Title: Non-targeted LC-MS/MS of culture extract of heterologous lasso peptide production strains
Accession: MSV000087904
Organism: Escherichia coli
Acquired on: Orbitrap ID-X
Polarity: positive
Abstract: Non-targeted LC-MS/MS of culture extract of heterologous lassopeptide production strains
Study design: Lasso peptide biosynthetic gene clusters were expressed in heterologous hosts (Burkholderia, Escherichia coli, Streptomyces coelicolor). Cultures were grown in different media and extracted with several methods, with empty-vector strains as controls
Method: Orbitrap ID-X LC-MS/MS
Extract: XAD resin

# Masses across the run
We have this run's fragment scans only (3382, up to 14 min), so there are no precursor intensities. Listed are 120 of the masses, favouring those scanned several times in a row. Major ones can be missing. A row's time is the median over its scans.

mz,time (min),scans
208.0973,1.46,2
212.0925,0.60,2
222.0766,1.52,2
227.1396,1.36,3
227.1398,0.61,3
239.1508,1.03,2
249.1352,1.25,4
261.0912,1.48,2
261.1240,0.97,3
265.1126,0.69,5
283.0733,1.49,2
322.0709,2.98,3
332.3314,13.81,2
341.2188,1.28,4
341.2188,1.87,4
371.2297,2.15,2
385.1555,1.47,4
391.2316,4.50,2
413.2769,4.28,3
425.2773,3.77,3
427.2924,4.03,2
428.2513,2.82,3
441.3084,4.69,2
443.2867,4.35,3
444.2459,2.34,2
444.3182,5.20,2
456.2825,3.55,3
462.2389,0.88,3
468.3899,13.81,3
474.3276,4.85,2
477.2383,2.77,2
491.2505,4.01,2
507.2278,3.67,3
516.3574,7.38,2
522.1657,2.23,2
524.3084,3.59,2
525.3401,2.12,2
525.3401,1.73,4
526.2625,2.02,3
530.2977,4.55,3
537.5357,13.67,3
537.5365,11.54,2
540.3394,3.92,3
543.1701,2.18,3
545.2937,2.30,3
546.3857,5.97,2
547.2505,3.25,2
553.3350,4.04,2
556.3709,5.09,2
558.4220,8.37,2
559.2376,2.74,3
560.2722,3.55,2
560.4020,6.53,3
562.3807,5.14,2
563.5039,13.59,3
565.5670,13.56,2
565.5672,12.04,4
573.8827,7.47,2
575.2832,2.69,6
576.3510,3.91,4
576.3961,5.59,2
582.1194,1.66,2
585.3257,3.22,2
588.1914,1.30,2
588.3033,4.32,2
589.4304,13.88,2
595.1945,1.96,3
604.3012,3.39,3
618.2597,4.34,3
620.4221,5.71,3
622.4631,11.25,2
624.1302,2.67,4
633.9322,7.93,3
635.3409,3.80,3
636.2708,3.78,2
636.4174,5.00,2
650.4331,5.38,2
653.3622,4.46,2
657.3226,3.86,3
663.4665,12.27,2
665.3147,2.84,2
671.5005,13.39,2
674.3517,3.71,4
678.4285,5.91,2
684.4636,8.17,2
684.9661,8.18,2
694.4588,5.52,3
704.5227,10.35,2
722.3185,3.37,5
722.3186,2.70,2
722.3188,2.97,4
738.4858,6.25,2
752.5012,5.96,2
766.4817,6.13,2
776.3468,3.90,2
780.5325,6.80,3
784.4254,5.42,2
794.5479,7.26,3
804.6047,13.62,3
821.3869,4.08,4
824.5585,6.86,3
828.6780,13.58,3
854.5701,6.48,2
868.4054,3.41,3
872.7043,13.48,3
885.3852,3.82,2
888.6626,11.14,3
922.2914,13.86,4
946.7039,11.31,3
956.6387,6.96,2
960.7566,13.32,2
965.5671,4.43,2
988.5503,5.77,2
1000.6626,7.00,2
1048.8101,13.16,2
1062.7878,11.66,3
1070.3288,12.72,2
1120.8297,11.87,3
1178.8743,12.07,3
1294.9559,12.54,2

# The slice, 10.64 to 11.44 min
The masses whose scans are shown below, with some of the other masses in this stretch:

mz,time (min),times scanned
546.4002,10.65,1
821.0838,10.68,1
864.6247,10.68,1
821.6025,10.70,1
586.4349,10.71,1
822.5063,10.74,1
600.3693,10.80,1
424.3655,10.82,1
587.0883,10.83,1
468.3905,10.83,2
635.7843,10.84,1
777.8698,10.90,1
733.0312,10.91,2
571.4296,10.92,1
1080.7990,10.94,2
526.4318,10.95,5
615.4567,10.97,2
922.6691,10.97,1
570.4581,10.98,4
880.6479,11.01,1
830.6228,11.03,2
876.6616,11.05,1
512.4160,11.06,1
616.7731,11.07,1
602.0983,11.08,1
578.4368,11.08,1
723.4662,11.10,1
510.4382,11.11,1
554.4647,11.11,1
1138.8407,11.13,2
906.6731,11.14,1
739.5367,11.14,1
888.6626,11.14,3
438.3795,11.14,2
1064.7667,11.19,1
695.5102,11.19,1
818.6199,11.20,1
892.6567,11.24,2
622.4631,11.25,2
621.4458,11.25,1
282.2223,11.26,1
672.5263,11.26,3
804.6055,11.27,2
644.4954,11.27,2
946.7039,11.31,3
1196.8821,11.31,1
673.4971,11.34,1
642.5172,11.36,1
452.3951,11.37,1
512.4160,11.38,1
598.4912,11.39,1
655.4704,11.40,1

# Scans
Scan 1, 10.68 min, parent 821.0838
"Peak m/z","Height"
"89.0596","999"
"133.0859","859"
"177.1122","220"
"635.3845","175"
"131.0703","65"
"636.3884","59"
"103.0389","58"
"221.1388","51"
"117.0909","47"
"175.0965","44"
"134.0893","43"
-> Fragments with one fitting formula: 131.0703 C6H11O3+, 103.0389 C4H7O3+, 89.0596 C4H9O2+. Possible markers: 89.0596 (polyethylene glycol unit).

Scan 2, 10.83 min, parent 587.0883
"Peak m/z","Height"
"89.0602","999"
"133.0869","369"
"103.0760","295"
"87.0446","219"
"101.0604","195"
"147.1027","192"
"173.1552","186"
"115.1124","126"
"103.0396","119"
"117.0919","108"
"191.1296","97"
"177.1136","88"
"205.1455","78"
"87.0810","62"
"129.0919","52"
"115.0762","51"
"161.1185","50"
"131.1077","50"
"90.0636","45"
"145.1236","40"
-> Fragments with one fitting formula: 115.1124 C7H15O+, 103.0760 C5H11O2+, 103.0396 C4H7O3+, 101.0604 C5H9O2+, 89.0602 C4H9O2+, 87.0810 C5H11O+, 87.0446 C4H7O2+. Possible markers: 89.0602 (polyethylene glycol unit).

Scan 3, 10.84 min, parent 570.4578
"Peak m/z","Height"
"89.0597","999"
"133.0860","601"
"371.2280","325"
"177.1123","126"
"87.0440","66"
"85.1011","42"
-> Likely formula C29H60O9 ([M+NH4]+, ion C29H64NO9+).
Structure candidates for C29H60O9 [M+NH4]+, most likely first: 0.26 CCCCCCCCCCCC(C)OCCOCCOCCOCCOCCOCCOCCOCCO | 0.14 CCCCCCCCCCCCCOCCOCCOCCOCCOCCOCCOCCOCCO | 0.04 CCCCCCCCCCC(CC)OCCOCCOCCOCCOCCOCCOCCOCCO (in silico) | 0.03 CCCCCCC(CCCCCC)OCCOCCOCCOCCOCCOCCOCCOCCO (in silico) | 0.53 other
Peak assignments: 85.1011 C6H13+ | 87.0440 C4H7O2+ | 89.0597 C4H9O2+ | 177.1123 C8H17O4+ | 371.2280 C16H35O9+

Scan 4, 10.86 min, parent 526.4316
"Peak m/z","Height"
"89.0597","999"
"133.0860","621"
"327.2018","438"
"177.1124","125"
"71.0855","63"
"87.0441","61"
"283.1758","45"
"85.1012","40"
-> Likely formula C27H56O8 ([M+NH4]+, ion C27H60NO8+).
Structure candidates for C27H56O8 [M+NH4]+, most likely first: 0.19 CCCCCCCCCCCCCOCCOCCOCCOCCOCCOCCOCCO | 0.10 CCCCCCCCCCCC(C)OCCOCCOCCOCCOCCOCCOCCO (in silico) | 0.71 other
Peak assignments: 71.0855 C5H11+ | 85.1012 C6H13+ | 87.0441 C4H7O2+ | 283.1758 C12H27O7+ | 327.2018 C14H31O8+

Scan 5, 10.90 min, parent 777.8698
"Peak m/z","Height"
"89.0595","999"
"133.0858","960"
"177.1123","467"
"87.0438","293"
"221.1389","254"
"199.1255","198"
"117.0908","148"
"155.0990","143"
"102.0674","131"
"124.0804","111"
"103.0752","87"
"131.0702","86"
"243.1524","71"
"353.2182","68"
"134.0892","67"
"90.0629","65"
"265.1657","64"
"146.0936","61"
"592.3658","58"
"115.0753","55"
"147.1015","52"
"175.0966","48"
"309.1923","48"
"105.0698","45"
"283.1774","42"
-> Fragments with one fitting formula: 147.1015 C7H15O3+, 131.0702 C6H11O3+, 117.0908 C6H13O2+, 115.0753 C6H11O2+, 103.0752 C5H11O2+, 89.0595 C4H9O2+, 87.0438 C4H7O2+. Possible markers: 89.0595 (polyethylene glycol unit).

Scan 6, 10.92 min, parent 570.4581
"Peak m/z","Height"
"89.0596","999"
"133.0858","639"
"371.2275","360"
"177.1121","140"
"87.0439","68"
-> Likely formula C29H60O9 ([M+NH4]+, ion C29H64NO9+).
Structure candidates for C29H60O9 [M+NH4]+, most likely first: 0.26 CCCCCCCCCCCC(C)OCCOCCOCCOCCOCCOCCOCCOCCO | 0.14 CCCCCCCCCCCCCOCCOCCOCCOCCOCCOCCOCCOCCO | 0.04 CCCCCCCCCCC(CC)OCCOCCOCCOCCOCCOCCOCCOCCO (in silico) | 0.03 CCCCCCC(CCCCCC)OCCOCCOCCOCCOCCOCCOCCOCCO (in silico) | 0.53 other
Peak assignments: 87.0439 C4H7O2+ | 89.0596 C4H9O2+ | 177.1121 C8H17O4+ | 371.2275 C16H35O9+

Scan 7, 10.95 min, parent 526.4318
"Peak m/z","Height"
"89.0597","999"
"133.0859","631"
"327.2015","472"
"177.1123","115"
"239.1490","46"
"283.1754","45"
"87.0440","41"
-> Likely formula C27H56O8 ([M+NH4]+, ion C27H60NO8+). Class: Organooxygen compounds.
Structure candidates for C27H56O8 [M+NH4]+, most likely first: 0.19 CCCCCCCCCCCCCOCCOCCOCCOCCOCCOCCOCCO | 0.10 CCCCCCCCCCCC(C)OCCOCCOCCOCCOCCOCCOCCO (in silico) | 0.71 other
Peak assignments: 87.0440 C4H7O2+ | 239.1490 C10H23O6+ | 283.1754 C12H27O7+ | 327.2015 C14H31O8+

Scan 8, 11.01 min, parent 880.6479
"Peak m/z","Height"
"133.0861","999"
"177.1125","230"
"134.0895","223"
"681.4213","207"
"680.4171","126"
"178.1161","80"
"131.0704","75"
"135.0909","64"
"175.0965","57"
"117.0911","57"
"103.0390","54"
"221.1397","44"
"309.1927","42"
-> Fragments with one fitting formula: 131.0704 C6H11O3+, 117.0911 C6H13O2+, 103.0390 C4H7O3+.

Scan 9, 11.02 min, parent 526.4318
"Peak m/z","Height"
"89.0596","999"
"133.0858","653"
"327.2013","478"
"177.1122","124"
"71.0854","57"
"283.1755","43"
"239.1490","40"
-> Likely formula C27H56O8 ([M+NH4]+, ion C27H60NO8+). Class: Organooxygen compounds.
Structure candidates for C27H56O8 [M+NH4]+, most likely first: 0.19 CCCCCCCCCCCCCOCCOCCOCCOCCOCCOCCOCCO | 0.10 CCCCCCCCCCCC(C)OCCOCCOCCOCCOCCOCCOCCO (in silico) | 0.71 other
Peak assignments: 71.0854 C5H11+ | 239.1490 C10H23O6+ | 283.1755 C12H27O7+ | 327.2013 C14H31O8+

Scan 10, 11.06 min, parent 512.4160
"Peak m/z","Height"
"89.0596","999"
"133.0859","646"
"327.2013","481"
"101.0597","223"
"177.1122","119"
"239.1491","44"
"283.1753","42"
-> Likely formula C26H54O8 ([M+NH4]+, ion C26H58NO8+). Class: Organooxygen compounds.
Peak assignments: 89.0596 C4H9O2+ | 101.0597 C5H9O2+ | 177.1122 C8H17O4+ | 239.1491 C10H23O6+ | 283.1753 C12H27O7+ | 327.2013 C14H31O8+

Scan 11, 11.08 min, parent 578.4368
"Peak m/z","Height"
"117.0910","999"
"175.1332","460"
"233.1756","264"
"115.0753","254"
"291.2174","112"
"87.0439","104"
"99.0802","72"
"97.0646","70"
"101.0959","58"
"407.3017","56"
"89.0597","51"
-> Fragments with one fitting formula: 117.0910 C6H13O2+, 115.0753 C6H11O2+, 101.0959 C6H13O+, 97.0646 C6H9O+, 89.0597 C4H9O2+, 87.0439 C4H7O2+.

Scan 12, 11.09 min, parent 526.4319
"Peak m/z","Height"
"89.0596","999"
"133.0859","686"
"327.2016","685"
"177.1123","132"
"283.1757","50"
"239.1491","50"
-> Likely formula C27H56O8 ([M+NH4]+, ion C27H60NO8+). Class: Organooxygen compounds.
Structure candidates for C27H56O8 [M+NH4]+, most likely first: 0.19 CCCCCCCCCCCCCOCCOCCOCCOCCOCCOCCOCCO | 0.10 CCCCCCCCCCCC(C)OCCOCCOCCOCCOCCOCCOCCO (in silico) | 0.71 other
Peak assignments: 239.1491 C10H23O6+ | 283.1757 C12H27O7+ | 327.2016 C14H31O8+

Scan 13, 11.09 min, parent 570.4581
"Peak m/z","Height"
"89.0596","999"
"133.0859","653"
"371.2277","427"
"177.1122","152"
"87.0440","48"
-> Likely formula C29H60O9 ([M+NH4]+, ion C29H64NO9+). Class: Organooxygen compounds.
Structure candidates for C29H60O9 [M+NH4]+, most likely first: 0.26 CCCCCCCCCCCC(C)OCCOCCOCCOCCOCCOCCOCCOCCO | 0.14 CCCCCCCCCCCCCOCCOCCOCCOCCOCCOCCOCCOCCO | 0.04 CCCCCCCCCCC(CC)OCCOCCOCCOCCOCCOCCOCCOCCO (in silico) | 0.03 CCCCCCC(CCCCCC)OCCOCCOCCOCCOCCOCCOCCOCCO (in silico) | 0.53 other
Peak assignments: 87.0440 C4H7O2+ | 89.0596 C4H9O2+ | 177.1122 C8H17O4+ | 371.2277 C16H35O9+

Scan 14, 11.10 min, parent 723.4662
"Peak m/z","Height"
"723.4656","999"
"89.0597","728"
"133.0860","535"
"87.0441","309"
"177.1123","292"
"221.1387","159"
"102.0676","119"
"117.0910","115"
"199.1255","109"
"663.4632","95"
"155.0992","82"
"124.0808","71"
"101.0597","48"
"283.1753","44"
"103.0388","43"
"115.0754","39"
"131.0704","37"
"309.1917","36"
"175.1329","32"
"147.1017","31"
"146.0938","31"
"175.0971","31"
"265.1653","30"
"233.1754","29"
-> Fragments with one fitting formula: 131.0704 C6H11O3+, 117.0910 C6H13O2+, 115.0754 C6H11O2+, 103.0388 C4H7O3+, 101.0597 C5H9O2+, 89.0597 C4H9O2+, 87.0441 C4H7O2+. Possible markers: 89.0597 (polyethylene glycol unit).

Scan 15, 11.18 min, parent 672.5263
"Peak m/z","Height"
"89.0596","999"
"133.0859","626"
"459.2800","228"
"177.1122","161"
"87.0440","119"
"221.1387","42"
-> Likely formula C34H70O11 ([M+NH4]+, ion C34H74NO11+). Class: Organooxygen compounds.
Structure candidates for C34H70O11 [M+NH4]+, most likely first: 0.28 CCCCCCCCCCCCCCOCCOCCOCCOCCOCCOCCOCCOCCOCCOCCO | 0.05 CCCCCCCCCCCCC(C)OCCOCCOCCOCCOCCOCCOCCOCCOCCOCCO (in silico) | 0.67 other
Peak assignments: 87.0440 C4H7O2+ | 89.0596 C4H9O2+ | 177.1122 C8H17O4+ | 221.1387 C10H21O5+ | 459.2800 C20H43O11+

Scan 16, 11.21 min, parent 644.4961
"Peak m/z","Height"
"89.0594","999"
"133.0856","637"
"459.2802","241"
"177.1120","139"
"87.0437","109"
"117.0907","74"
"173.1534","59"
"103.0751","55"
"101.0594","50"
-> Likely formula C32H66O11 ([M+NH4]+, ion C32H70NO11+). Class: Organooxygen compounds.
Structure candidates for C32H66O11 [M+NH4]+, most likely first: 0.37 CCCCCCCCCCCCOCCOCCOCCOCCOCCOCCOCCOCCOCCOCCO | 0.06 CC(C)CC(C)CC(CC(C)C)OCCOCCOCCOCCOCCOCCOCCOCCOCCOCCO | 0.04 CCCCCCCCCCC(C)OCCOCCOCCOCCOCCOCCOCCOCCOCCOCCO (in silico) | 0.53 other
Peak assignments: 87.0437 C4H7O2+ | 89.0594 C4H9O2+ | 101.0594 C5H9O2+ | 103.0751 C5H11O2+ | 117.0907 C6H13O2+ | 173.1534 C10H21O2+ | 177.1120 C8H17O4+ | 459.2802 C20H43O11+

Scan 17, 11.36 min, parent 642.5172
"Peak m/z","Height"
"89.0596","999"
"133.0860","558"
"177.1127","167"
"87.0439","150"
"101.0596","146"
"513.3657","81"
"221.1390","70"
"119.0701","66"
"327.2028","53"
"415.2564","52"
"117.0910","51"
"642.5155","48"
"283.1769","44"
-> Likely formula C33H68O10 ([M+NH4]+, ion C33H72NO10+).
Peak assignments: 87.0439 C4H7O2+ | 89.0596 C4H9O2+ | 101.0596 C5H9O2+ | 117.0910 C6H13O2+ | 119.0701 C5H11O3+ | 177.1127 C8H17O4+ | 221.1390 C10H21O5+ | 327.2028 C14H31O8+ | 513.3657 C25H53O10+ | 642.5155 precursor

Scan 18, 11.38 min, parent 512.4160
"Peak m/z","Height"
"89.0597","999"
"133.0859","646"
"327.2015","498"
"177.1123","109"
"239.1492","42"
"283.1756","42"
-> Likely formula C26H54O8 ([M+NH4]+, ion C26H58NO8+). Class: Organooxygen compounds.
Peak assignments: 89.0597 C4H9O2+ | 177.1123 C8H17O4+ | 239.1492 C10H23O6+ | 283.1756 C12H27O7+ | 327.2015 C14H31O8+

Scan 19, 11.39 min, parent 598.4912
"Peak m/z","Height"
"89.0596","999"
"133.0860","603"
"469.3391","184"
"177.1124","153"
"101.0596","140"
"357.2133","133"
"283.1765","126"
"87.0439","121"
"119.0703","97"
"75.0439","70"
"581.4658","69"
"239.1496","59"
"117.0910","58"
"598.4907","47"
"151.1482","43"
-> Likely formula C31H64O9 ([M+NH4]+, ion C31H68NO9+). Class: Glycerolipids.
Peak assignments: 75.0439 C3H7O2+ | 87.0439 C4H7O2+ | 101.0596 C5H9O2+ | 117.0910 C6H13O2+ | 119.0703 C5H11O3+ | 151.1482 C11H19+ | 239.1496 C10H23O6+ | 283.1765 C12H27O7+ | 357.2133 C15H33O9+ | 469.3391 C23H49O9+ | 598.4907 precursor

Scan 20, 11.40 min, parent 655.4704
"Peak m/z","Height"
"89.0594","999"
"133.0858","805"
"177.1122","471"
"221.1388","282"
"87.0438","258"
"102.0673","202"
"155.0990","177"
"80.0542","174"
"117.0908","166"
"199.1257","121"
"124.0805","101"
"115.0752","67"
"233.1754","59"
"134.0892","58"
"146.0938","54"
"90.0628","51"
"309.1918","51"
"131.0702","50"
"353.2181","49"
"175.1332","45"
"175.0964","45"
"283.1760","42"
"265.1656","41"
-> Fragments with one fitting formula: 117.0908 C6H13O2+, 115.0752 C6H11O2+, 89.0594 C4H9O2+, 87.0438 C4H7O2+. Possible markers: 89.0594 (polyethylene glycol unit).

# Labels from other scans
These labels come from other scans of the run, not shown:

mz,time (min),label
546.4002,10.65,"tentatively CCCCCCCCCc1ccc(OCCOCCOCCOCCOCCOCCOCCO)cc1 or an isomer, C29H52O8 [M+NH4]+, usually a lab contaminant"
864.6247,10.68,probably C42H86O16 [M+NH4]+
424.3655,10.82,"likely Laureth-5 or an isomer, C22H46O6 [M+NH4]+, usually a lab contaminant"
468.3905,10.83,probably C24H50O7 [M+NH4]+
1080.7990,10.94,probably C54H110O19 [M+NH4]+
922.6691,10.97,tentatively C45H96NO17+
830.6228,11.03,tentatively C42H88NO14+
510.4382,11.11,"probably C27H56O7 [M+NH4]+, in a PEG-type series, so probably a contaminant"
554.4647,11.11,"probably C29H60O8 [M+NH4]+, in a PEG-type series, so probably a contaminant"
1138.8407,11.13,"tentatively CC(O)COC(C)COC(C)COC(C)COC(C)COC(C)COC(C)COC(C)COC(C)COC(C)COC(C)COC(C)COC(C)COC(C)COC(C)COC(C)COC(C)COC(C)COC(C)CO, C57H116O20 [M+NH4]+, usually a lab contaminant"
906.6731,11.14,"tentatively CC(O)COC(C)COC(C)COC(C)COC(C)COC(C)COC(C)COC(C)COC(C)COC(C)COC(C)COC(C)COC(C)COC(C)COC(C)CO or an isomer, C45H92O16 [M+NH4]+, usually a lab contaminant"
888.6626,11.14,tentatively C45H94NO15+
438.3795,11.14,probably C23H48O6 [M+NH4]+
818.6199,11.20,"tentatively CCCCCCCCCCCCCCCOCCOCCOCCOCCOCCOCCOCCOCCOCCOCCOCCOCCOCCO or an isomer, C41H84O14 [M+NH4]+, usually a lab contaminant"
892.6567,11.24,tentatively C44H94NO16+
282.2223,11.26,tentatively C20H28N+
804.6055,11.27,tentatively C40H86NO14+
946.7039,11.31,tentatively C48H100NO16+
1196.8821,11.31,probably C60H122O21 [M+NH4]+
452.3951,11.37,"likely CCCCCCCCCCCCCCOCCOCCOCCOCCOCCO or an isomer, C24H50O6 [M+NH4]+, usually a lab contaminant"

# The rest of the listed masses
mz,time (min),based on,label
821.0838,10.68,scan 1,no label
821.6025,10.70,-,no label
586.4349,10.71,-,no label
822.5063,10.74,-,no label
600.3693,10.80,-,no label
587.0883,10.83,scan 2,no label
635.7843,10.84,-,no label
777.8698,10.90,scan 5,no label
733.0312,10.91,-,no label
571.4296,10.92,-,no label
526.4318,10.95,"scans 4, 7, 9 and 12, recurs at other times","probably C27H56O8 [M+NH4]+ (perhaps background, or a peak's tail)"
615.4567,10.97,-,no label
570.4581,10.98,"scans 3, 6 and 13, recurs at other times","probably C29H60O9 [M+NH4]+ (perhaps background, or a peak's tail)"
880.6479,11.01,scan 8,no label
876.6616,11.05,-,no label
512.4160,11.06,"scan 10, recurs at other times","probably C26H54O8 [M+NH4]+ (perhaps background, or a peak's tail)"
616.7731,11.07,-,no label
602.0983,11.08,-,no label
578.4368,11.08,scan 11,no label
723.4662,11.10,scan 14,no label
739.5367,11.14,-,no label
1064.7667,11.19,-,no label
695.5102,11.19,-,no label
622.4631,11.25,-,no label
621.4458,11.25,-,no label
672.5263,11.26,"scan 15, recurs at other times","probably C34H70O11 [M+NH4]+ (perhaps background, or a peak's tail)"
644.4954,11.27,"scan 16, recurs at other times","probably C32H66O11 [M+NH4]+ (perhaps background, or a peak's tail)"
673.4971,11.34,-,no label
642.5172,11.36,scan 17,probably C33H68O10 [M+NH4]+
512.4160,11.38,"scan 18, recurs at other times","probably C26H54O8 [M+NH4]+ (perhaps background, or a peak's tail)"
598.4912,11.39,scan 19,"probably C31H64O9 [M+NH4]+, in a PEG-type series, so probably a contaminant"
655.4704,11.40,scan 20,no label